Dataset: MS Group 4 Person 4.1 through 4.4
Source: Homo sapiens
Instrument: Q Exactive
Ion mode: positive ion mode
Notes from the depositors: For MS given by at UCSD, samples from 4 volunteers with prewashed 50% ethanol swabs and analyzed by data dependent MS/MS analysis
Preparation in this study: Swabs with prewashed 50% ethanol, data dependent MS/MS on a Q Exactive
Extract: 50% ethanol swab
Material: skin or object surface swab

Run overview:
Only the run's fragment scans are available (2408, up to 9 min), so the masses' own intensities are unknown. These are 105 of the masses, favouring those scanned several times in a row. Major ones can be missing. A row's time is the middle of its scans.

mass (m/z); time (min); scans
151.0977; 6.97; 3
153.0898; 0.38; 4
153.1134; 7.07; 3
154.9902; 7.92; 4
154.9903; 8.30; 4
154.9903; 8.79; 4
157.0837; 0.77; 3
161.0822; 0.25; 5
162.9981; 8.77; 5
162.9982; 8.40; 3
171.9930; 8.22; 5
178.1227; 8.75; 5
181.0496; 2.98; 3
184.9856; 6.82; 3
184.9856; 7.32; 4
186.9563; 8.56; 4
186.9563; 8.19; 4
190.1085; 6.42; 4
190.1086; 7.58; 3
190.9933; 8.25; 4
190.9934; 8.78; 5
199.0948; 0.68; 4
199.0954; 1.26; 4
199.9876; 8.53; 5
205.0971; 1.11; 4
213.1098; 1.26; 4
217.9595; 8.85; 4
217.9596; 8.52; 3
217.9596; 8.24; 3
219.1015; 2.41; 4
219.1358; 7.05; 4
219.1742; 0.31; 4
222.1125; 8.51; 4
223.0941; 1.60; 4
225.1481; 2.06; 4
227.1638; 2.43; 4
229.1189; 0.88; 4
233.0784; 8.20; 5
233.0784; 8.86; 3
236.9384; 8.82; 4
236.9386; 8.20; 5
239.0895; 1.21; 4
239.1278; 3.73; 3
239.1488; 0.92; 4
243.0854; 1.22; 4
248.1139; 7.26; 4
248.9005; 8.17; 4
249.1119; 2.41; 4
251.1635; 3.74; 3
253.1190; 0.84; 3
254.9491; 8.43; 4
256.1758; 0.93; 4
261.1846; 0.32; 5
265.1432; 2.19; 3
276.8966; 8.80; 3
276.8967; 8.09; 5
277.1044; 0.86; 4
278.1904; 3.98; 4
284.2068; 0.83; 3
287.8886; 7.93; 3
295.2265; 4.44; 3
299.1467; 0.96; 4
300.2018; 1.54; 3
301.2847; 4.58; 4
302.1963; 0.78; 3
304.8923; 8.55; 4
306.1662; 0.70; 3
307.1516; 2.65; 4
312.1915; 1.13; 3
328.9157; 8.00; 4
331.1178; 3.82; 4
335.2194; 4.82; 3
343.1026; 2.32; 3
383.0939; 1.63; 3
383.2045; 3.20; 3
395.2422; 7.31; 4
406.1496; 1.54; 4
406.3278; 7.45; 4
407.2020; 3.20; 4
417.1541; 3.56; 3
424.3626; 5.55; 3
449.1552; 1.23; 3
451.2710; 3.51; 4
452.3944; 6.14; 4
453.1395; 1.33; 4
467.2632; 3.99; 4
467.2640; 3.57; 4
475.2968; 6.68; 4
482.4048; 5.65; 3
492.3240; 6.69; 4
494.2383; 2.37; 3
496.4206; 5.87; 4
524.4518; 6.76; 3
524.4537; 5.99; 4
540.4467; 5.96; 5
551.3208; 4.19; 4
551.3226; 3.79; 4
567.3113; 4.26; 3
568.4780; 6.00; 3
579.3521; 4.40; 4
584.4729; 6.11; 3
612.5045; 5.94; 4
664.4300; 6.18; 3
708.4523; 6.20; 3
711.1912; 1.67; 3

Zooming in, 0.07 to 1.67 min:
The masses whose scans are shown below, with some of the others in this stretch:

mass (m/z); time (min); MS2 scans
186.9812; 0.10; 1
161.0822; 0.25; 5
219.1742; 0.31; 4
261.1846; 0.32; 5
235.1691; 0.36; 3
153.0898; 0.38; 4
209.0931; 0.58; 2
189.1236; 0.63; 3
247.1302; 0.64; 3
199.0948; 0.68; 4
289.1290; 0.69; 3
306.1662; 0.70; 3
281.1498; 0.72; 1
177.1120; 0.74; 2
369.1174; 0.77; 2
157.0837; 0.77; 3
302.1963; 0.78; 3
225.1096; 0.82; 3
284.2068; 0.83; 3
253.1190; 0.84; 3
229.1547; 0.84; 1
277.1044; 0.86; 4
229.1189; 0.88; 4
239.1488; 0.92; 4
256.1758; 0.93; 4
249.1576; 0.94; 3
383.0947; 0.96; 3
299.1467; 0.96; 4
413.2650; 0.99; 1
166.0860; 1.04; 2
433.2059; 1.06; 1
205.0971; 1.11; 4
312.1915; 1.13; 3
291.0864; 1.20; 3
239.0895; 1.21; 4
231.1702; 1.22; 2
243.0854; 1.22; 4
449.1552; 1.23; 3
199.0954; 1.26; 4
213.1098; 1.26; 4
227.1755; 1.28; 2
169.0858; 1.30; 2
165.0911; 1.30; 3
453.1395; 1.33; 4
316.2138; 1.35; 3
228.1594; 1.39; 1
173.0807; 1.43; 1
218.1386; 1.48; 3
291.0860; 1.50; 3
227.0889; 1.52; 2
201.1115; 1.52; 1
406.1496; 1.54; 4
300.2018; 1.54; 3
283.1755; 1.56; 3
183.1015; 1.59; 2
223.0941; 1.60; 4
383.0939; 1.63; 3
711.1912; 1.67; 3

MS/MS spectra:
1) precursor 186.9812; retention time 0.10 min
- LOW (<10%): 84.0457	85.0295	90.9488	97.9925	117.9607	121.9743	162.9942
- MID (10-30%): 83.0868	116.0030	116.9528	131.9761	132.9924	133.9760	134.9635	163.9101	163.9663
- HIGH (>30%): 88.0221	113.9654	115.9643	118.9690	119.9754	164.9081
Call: Likely inorganic or metal-containing ion. Estimated probability 0.65.

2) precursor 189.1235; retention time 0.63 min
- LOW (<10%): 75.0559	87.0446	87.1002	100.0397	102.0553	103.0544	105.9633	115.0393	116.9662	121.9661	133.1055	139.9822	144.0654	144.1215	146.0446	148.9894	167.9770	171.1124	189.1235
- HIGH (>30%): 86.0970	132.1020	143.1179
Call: C8H17N2O3+; most likely C8H16N2O3 as [M+H]+. No structure assigned. Estimated probability 0.95. Class: Carboxylic acids and derivatives.
Chance of each structure for C8H16N2O3 [M+H]+: 0.15 Gly-Ile, CCC(C)C(NC(=O)CN)C(=O)O; 0.12 Gly-Leu, CC(C)CC(NC(=O)CN)C(=O)O; 0.73 none of these
Annotated peaks: m/z 189.1235 precursor; m/z 144.0654 C6H10NO3+; m/z 143.1179 C7H15N2O+; m/z 132.1020 C6H14NO2+; m/z 100.0397 C4H6NO2+; m/z 86.0970 C5H12N+; m/z 75.0559 C2H7N2O+

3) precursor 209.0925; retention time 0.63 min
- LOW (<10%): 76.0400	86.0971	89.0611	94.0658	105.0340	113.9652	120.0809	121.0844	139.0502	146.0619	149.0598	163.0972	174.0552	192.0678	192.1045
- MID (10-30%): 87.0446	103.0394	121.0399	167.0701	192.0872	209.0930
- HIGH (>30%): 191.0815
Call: Best ion formula, uncertain: C10H13N2O3+. Estimated probability 0.56.
Annotated peaks: m/z 209.0930 precursor; m/z 191.0815 C10H11N2O2+; m/z 167.0701 C9H11O3+; m/z 149.0598 C9H9O2+; m/z 139.0502 C6H7N2O2+; m/z 121.0399 C6H5N2O+; m/z 120.0809 C8H10N+; m/z 103.0394 C4H7O3+; m/z 87.0446 C4H7O2+; m/z 76.0400 C2H6NO2+

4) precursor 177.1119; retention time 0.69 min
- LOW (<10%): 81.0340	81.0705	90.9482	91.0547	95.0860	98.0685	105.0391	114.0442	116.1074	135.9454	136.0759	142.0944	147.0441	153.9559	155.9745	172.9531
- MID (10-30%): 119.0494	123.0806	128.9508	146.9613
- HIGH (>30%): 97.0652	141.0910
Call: C8H17O4+; most likely C8H16O4 as [M+H]+. No structure assigned. Estimated probability 0.96.
Chance of each structure for C8H16O4 [M+H]+: 0.18 CC(O)C1(O)CCC(O)OC1C (in silico); 0.04 2,3-Dihydropyrenophorolic acid, CC(O)CCC(O)CCC(=O)O; 0.78 none of these
Annotated peaks: m/z 141.0910 C8H13O2+; m/z 123.0806 C8H11O+; m/z 97.0652 C6H9O+; m/z 95.0860 C7H11+; m/z 91.0547 C7H7+; m/z 81.0705 C6H9+; m/z 81.0340 C5H5O+

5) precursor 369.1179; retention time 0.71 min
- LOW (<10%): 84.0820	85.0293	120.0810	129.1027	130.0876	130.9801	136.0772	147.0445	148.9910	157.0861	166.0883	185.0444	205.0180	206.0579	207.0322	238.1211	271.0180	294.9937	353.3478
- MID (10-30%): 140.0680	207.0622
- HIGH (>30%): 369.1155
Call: Reads as magnesium adduct ion (MgC14H22N4O4Cl+). Estimated probability 0.53.

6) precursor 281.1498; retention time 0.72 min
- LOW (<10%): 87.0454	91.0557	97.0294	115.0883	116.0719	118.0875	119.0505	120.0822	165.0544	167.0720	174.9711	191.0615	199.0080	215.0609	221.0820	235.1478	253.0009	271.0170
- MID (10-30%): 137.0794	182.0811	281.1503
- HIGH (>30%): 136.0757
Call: C14H21N2O4+; most likely C14H20N2O4 as [M+H]+. No structure assigned. Estimated probability 0.98. Class: Carboxylic acids and derivatives.
Annotated peaks: m/z 281.1503 precursor; m/z 221.0820 C12H13O4+; m/z 182.0811 C9H12NO3+; m/z 165.0544 C9H9O3+; m/z 136.0757 C8H10NO+

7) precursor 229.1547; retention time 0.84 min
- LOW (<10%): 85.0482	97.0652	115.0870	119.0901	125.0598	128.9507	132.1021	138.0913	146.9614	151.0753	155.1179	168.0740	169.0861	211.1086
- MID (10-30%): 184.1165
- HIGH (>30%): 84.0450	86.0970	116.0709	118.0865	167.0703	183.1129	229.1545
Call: C11H21N2O3+; most likely C11H20N2O3 as [M+H]+. No structure assigned. Estimated probability 0.93. Class: Carboxylic acids and derivatives.
Annotated peaks: m/z 229.1545 precursor; m/z 183.1129 C9H15N2O2+; m/z 169.0861 C9H13O3+; m/z 155.1179 C8H15N2O+; m/z 151.0753 C9H11O2+; m/z 138.0913 C8H12NO+; m/z 118.0865 C5H12NO2+; m/z 116.0709 C5H10NO2+; m/z 115.0870 C5H11N2O+; m/z 86.0970 C5H12N+; m/z 84.0450 C4H6NO+

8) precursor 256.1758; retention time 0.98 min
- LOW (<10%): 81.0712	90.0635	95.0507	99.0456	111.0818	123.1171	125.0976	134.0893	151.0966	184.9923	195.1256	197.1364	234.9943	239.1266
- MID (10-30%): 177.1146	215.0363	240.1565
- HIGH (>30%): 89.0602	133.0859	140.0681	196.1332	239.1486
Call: Ion formula C10H26NO6+; adduct and structure open. This ion alone may not settle the call. Estimated probability 0.91.
Annotated peaks: m/z 239.1486 C10H23O6+; m/z 151.0966 C6H15O4+; m/z 133.0859 C6H13O3+; m/z 123.1171 C9H15+; m/z 89.0602 C4H9O2+

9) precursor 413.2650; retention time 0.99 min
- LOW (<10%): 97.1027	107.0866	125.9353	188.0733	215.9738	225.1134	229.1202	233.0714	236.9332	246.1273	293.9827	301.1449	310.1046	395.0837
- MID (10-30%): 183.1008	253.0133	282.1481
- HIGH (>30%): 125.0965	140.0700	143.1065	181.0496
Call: Small ions: 143.1065 C8H15O2+, 125.0965 C8H13O+.

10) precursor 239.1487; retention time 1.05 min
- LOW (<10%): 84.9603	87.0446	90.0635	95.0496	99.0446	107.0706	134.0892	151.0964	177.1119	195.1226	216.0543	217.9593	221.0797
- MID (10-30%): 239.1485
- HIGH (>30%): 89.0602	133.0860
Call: Ion formula C10H23O6+; adduct and structure open. Estimated probability 1.00. Class: Organooxygen compounds. Possibly formed in the source.
Annotated peaks: m/z 239.1485 precursor; m/z 177.1119 C8H17O4+; m/z 151.0964 C6H15O4+; m/z 133.0860 C6H13O3+; m/z 89.0602 C4H9O2+

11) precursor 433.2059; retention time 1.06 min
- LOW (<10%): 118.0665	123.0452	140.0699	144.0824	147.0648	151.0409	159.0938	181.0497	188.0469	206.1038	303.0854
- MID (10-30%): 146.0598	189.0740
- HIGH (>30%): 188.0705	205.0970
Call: C21H29N4O6+; most likely C21H28N4O6 as [M+H]+. No structure assigned. Estimated probability 0.97.
Annotated peaks: m/z 205.0970 C11H13N2O2+; m/z 188.0705 C11H10NO2+; m/z 181.0497 C9H9O4+; m/z 146.0598 C9H8NO+

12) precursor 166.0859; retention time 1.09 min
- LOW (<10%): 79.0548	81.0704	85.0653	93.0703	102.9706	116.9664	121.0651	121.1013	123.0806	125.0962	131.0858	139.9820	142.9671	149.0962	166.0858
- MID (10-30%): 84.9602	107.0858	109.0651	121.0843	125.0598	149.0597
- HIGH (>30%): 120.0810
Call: Ion formula C9H12NO2+; adduct and structure open. Possibly formed in the source. Estimated probability 1.00.
Annotated peaks: m/z 166.0858 precursor; m/z 149.0597 C9H9O2+; m/z 125.0598 C7H9O2+; m/z 123.0806 C8H11O+; m/z 121.0651 C8H9O+; m/z 120.0810 C8H10N+; m/z 109.0651 C7H9O+; m/z 107.0858 C8H11+; m/z 93.0703 C7H9+; m/z 85.0653 C5H9O+; m/z 81.0704 C6H9+; m/z 79.0548 C6H7+

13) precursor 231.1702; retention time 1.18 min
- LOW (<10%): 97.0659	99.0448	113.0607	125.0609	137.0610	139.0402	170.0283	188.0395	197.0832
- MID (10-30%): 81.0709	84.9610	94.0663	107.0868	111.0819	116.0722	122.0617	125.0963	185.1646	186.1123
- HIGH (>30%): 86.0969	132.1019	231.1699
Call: C11H23N2O3+; most likely C11H22N2O3 as [M+H]+. No structure assigned. Estimated probability 0.93. Class: Carboxylic acids and derivatives.
Annotated peaks: m/z 231.1699 precursor; m/z 186.1123 C9H16NO3+; m/z 185.1646 C10H21N2O+; m/z 132.1019 C6H14NO2+; m/z 125.0963 C8H13O+; m/z 113.0607 C6H9O2+; m/z 99.0448 C5H7O2+; m/z 86.0969 C5H12N+; m/z 81.0709 C6H9+

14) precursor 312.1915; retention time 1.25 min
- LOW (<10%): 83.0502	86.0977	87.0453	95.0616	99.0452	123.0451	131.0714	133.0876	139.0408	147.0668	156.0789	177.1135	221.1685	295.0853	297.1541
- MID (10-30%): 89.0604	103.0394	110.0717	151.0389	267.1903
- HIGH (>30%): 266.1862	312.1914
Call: C15H26N3O4+; most likely C15H25N3O4 as [M+H]+. No structure assigned. Estimated probability 0.95. Class: Carboxylic acids and derivatives.
Chance of each structure for C15H25N3O4 [M+H]+: 0.07 O=C(CCCCCCCCO)NC(Cc1cnc[nH]1)C(=O)O (in silico); 0.04 CCCCCC1OC(O)CC1n1cnc(CC(N)C(=O)O)c1; 0.03 CCCCCCCC(O)C(=O)NC(Cc1cnc[nH]1)C(=O)O (in silico); 0.86 none of these
Annotated peaks: m/z 312.1914 precursor; m/z 266.1862 C14H24N3O2+; m/z 151.0389 C8H7O3+; m/z 131.0714 C6H11O3+; m/z 110.0717 C5H8N3+; m/z 103.0394 C4H7O3+

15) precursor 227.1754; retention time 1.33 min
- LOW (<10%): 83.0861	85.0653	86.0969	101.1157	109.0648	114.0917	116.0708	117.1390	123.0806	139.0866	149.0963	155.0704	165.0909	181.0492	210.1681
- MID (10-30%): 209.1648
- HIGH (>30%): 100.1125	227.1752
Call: Ion formula C12H23N2O2+; adduct and structure open. Estimated probability 1.00.
Annotated peaks: m/z 227.1752 precursor; m/z 209.1648 C12H21N2O+; m/z 123.0806 C8H11O+; m/z 100.1125 C6H14N+

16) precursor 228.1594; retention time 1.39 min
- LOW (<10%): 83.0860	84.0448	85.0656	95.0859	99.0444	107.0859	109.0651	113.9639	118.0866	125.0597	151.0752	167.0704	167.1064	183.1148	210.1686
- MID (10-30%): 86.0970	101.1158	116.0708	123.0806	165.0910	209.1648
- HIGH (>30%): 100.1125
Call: Ion formula C12H22NO3+; adduct and structure open. Estimated probability 0.99.
Annotated peaks: m/z 167.1064 C10H15O2+; m/z 165.0910 C10H13O2+; m/z 151.0752 C9H11O2+; m/z 123.0806 C8H11O+; m/z 116.0708 C5H10NO2+; m/z 100.1125 C6H14N+; m/z 95.0859 C7H11+; m/z 86.0970 C5H12N+; m/z 85.0656 C5H9O+; m/z 84.0448 C4H6NO+

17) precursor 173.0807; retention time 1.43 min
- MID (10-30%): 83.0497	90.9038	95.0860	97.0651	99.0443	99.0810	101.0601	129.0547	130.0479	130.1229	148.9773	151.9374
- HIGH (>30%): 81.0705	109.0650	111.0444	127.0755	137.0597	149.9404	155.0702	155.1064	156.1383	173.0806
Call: Ion formula C8H13O4+; adduct and structure open. Estimated probability 0.96.
Annotated peaks: m/z 173.0806 precursor; m/z 155.0702 C8H11O3+; m/z 137.0597 C8H9O2+; m/z 129.0547 C6H9O3+; m/z 127.0755 C7H11O2+; m/z 111.0444 C6H7O2+; m/z 109.0650 C7H9O+; m/z 101.0601 C5H9O2+; m/z 99.0810 C6H11O+; m/z 99.0443 C5H7O2+; m/z 97.0651 C6H9O+; m/z 95.0860 C7H11+; m/z 83.0497 C5H7O+; m/z 81.0705 C6H9+

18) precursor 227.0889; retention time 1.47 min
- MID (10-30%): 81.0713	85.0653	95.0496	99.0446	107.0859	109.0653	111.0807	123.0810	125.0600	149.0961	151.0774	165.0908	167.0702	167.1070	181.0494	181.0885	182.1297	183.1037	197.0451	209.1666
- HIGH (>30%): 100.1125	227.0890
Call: Small ions: 111.0807 C7H11O+, 99.0446 C5H7O2+, 85.0653 C5H9O+.

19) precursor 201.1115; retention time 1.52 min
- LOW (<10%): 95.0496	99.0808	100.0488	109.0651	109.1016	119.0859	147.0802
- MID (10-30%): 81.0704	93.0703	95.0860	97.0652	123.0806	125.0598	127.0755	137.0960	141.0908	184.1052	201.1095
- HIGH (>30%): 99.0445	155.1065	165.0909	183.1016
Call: Ion formula C10H17O4+; adduct and structure open. Estimated probability 1.00.
Annotated peaks: m/z 183.1016 C10H15O3+; m/z 165.0909 C10H13O2+; m/z 155.1065 C9H15O2+; m/z 147.0802 C10H11O+; m/z 141.0908 C8H13O2+; m/z 137.0960 C9H13O+; m/z 127.0755 C7H11O2+; m/z 125.0598 C7H9O2+; m/z 123.0806 C8H11O+; m/z 119.0859 C9H11+; m/z 109.1016 C8H13+; m/z 109.0651 C7H9O+; m/z 99.0808 C6H11O+; m/z 99.0445 C5H7O2+; m/z 97.0652 C6H9O+; m/z 95.0860 C7H11+; m/z 95.0496 C6H7O+; m/z 93.0703 C7H9+; m/z 81.0704 C6H9+

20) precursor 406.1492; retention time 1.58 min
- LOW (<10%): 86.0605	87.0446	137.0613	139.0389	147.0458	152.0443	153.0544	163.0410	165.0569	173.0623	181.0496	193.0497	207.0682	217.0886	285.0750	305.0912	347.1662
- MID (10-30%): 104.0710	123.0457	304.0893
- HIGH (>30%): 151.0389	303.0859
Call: C20H24NO8+; most likely C20H23NO8 as [M+H]+. No structure assigned. Estimated probability 0.95. Class: Flavonoids.
Chance of each structure for C20H23NO8 [M+H]+: 0.20 O=C(O)CCCNCc1c(O)cc(O)c2c1OC(c1ccc(O)c(O)c1)C(O)C2 (in silico); 0.80 none of these
Annotated peaks: m/z 303.0859 C16H15O6+; m/z 193.0497 C10H9O4+; m/z 181.0496 C9H9O4+; m/z 151.0389 C8H7O3+; m/z 139.0389 C7H7O3+; m/z 104.0710 C4H10NO2+; m/z 87.0446 C4H7O2+

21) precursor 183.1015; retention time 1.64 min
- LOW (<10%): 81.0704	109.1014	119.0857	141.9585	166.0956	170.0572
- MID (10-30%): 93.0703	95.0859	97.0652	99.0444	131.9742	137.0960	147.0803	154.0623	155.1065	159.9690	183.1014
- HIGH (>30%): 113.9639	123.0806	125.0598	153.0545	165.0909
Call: Ion formula C10H15O3+; adduct and structure open. Estimated probability 0.99.
Annotated peaks: m/z 183.1014 precursor; m/z 165.0909 C10H13O2+; m/z 155.1065 C9H15O2+; m/z 154.0623 C8H10O3+•; m/z 153.0545 C8H9O3+; m/z 147.0803 C10H11O+; m/z 137.0960 C9H13O+; m/z 125.0598 C7H9O2+; m/z 123.0806 C8H11O+; m/z 119.0857 C9H11+; m/z 109.1014 C8H13+; m/z 99.0444 C5H7O2+; m/z 97.0652 C6H9O+; m/z 95.0859 C7H11+; m/z 93.0703 C7H9+; m/z 81.0704 C6H9+

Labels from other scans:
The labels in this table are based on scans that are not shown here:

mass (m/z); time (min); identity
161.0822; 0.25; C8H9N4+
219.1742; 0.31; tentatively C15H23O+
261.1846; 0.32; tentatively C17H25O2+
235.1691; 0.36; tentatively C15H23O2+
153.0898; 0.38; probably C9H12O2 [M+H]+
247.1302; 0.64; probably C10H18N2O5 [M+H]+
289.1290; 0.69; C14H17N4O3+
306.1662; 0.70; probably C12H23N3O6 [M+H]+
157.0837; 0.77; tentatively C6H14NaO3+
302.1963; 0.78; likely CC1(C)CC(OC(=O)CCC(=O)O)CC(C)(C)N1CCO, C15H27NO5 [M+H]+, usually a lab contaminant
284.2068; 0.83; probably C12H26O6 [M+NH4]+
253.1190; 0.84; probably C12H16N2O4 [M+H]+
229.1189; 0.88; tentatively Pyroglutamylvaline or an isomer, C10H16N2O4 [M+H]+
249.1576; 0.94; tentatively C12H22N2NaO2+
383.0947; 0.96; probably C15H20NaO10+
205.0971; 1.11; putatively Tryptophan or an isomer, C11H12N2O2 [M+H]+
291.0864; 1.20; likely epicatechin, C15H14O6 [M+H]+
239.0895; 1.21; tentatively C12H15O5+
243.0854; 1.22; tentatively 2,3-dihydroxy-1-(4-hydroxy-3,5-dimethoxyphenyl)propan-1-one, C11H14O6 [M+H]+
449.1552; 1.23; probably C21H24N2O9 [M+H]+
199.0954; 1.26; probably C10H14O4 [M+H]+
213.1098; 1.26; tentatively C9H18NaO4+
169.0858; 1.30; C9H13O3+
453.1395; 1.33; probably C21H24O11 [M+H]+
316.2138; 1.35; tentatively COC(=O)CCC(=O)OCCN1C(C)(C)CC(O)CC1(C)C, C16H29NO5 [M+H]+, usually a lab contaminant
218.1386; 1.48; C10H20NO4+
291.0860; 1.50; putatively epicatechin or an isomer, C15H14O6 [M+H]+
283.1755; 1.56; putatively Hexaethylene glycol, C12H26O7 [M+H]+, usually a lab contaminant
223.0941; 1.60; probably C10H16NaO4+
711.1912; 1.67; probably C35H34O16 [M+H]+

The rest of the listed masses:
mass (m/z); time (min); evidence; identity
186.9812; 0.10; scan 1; probably an inorganic or metal-containing ion
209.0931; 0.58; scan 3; tentatively C10H13N2O3+
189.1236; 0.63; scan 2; probably C8H16N2O3 [M+H]+
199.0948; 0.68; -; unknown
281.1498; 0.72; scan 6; probably C14H20N2O4 [M+H]+
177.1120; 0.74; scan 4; probably C8H16O4 [M+H]+
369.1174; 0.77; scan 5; probably a magnesium adduct ion
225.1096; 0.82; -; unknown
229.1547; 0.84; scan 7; probably C11H20N2O3 [M+H]+
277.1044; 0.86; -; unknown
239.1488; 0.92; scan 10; C10H23O6+
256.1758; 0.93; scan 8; probably C10H26NO6+
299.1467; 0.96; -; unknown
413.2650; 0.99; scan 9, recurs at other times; unknown (perhaps background, or a peak's tail)
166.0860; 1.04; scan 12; C9H12NO2+
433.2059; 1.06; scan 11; probably C21H28N4O6 [M+H]+
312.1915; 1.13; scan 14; probably C15H25N3O4 [M+H]+
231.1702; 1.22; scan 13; probably C11H22N2O3 [M+H]+
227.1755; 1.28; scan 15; C12H23N2O2+
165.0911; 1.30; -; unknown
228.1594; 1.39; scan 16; C12H22NO3+
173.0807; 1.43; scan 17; C8H13O4+
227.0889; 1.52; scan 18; unknown
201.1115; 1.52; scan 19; C10H17O4+
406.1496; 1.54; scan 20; probably C20H23NO8 [M+H]+
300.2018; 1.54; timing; probably [M+NH4]+ of the molecule that gives 283.1755 (putatively Hexaethylene glycol), usually a lab contaminant
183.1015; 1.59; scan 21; C10H15O3+
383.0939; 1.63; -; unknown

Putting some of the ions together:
- At 1.56 min, 2 masses probably come from one molecule, putatively Hexaethylene glycol (C12H26O7), usually a lab contaminant: 283.1755 [M+H]+ and 300.2018 [M+NH4]+.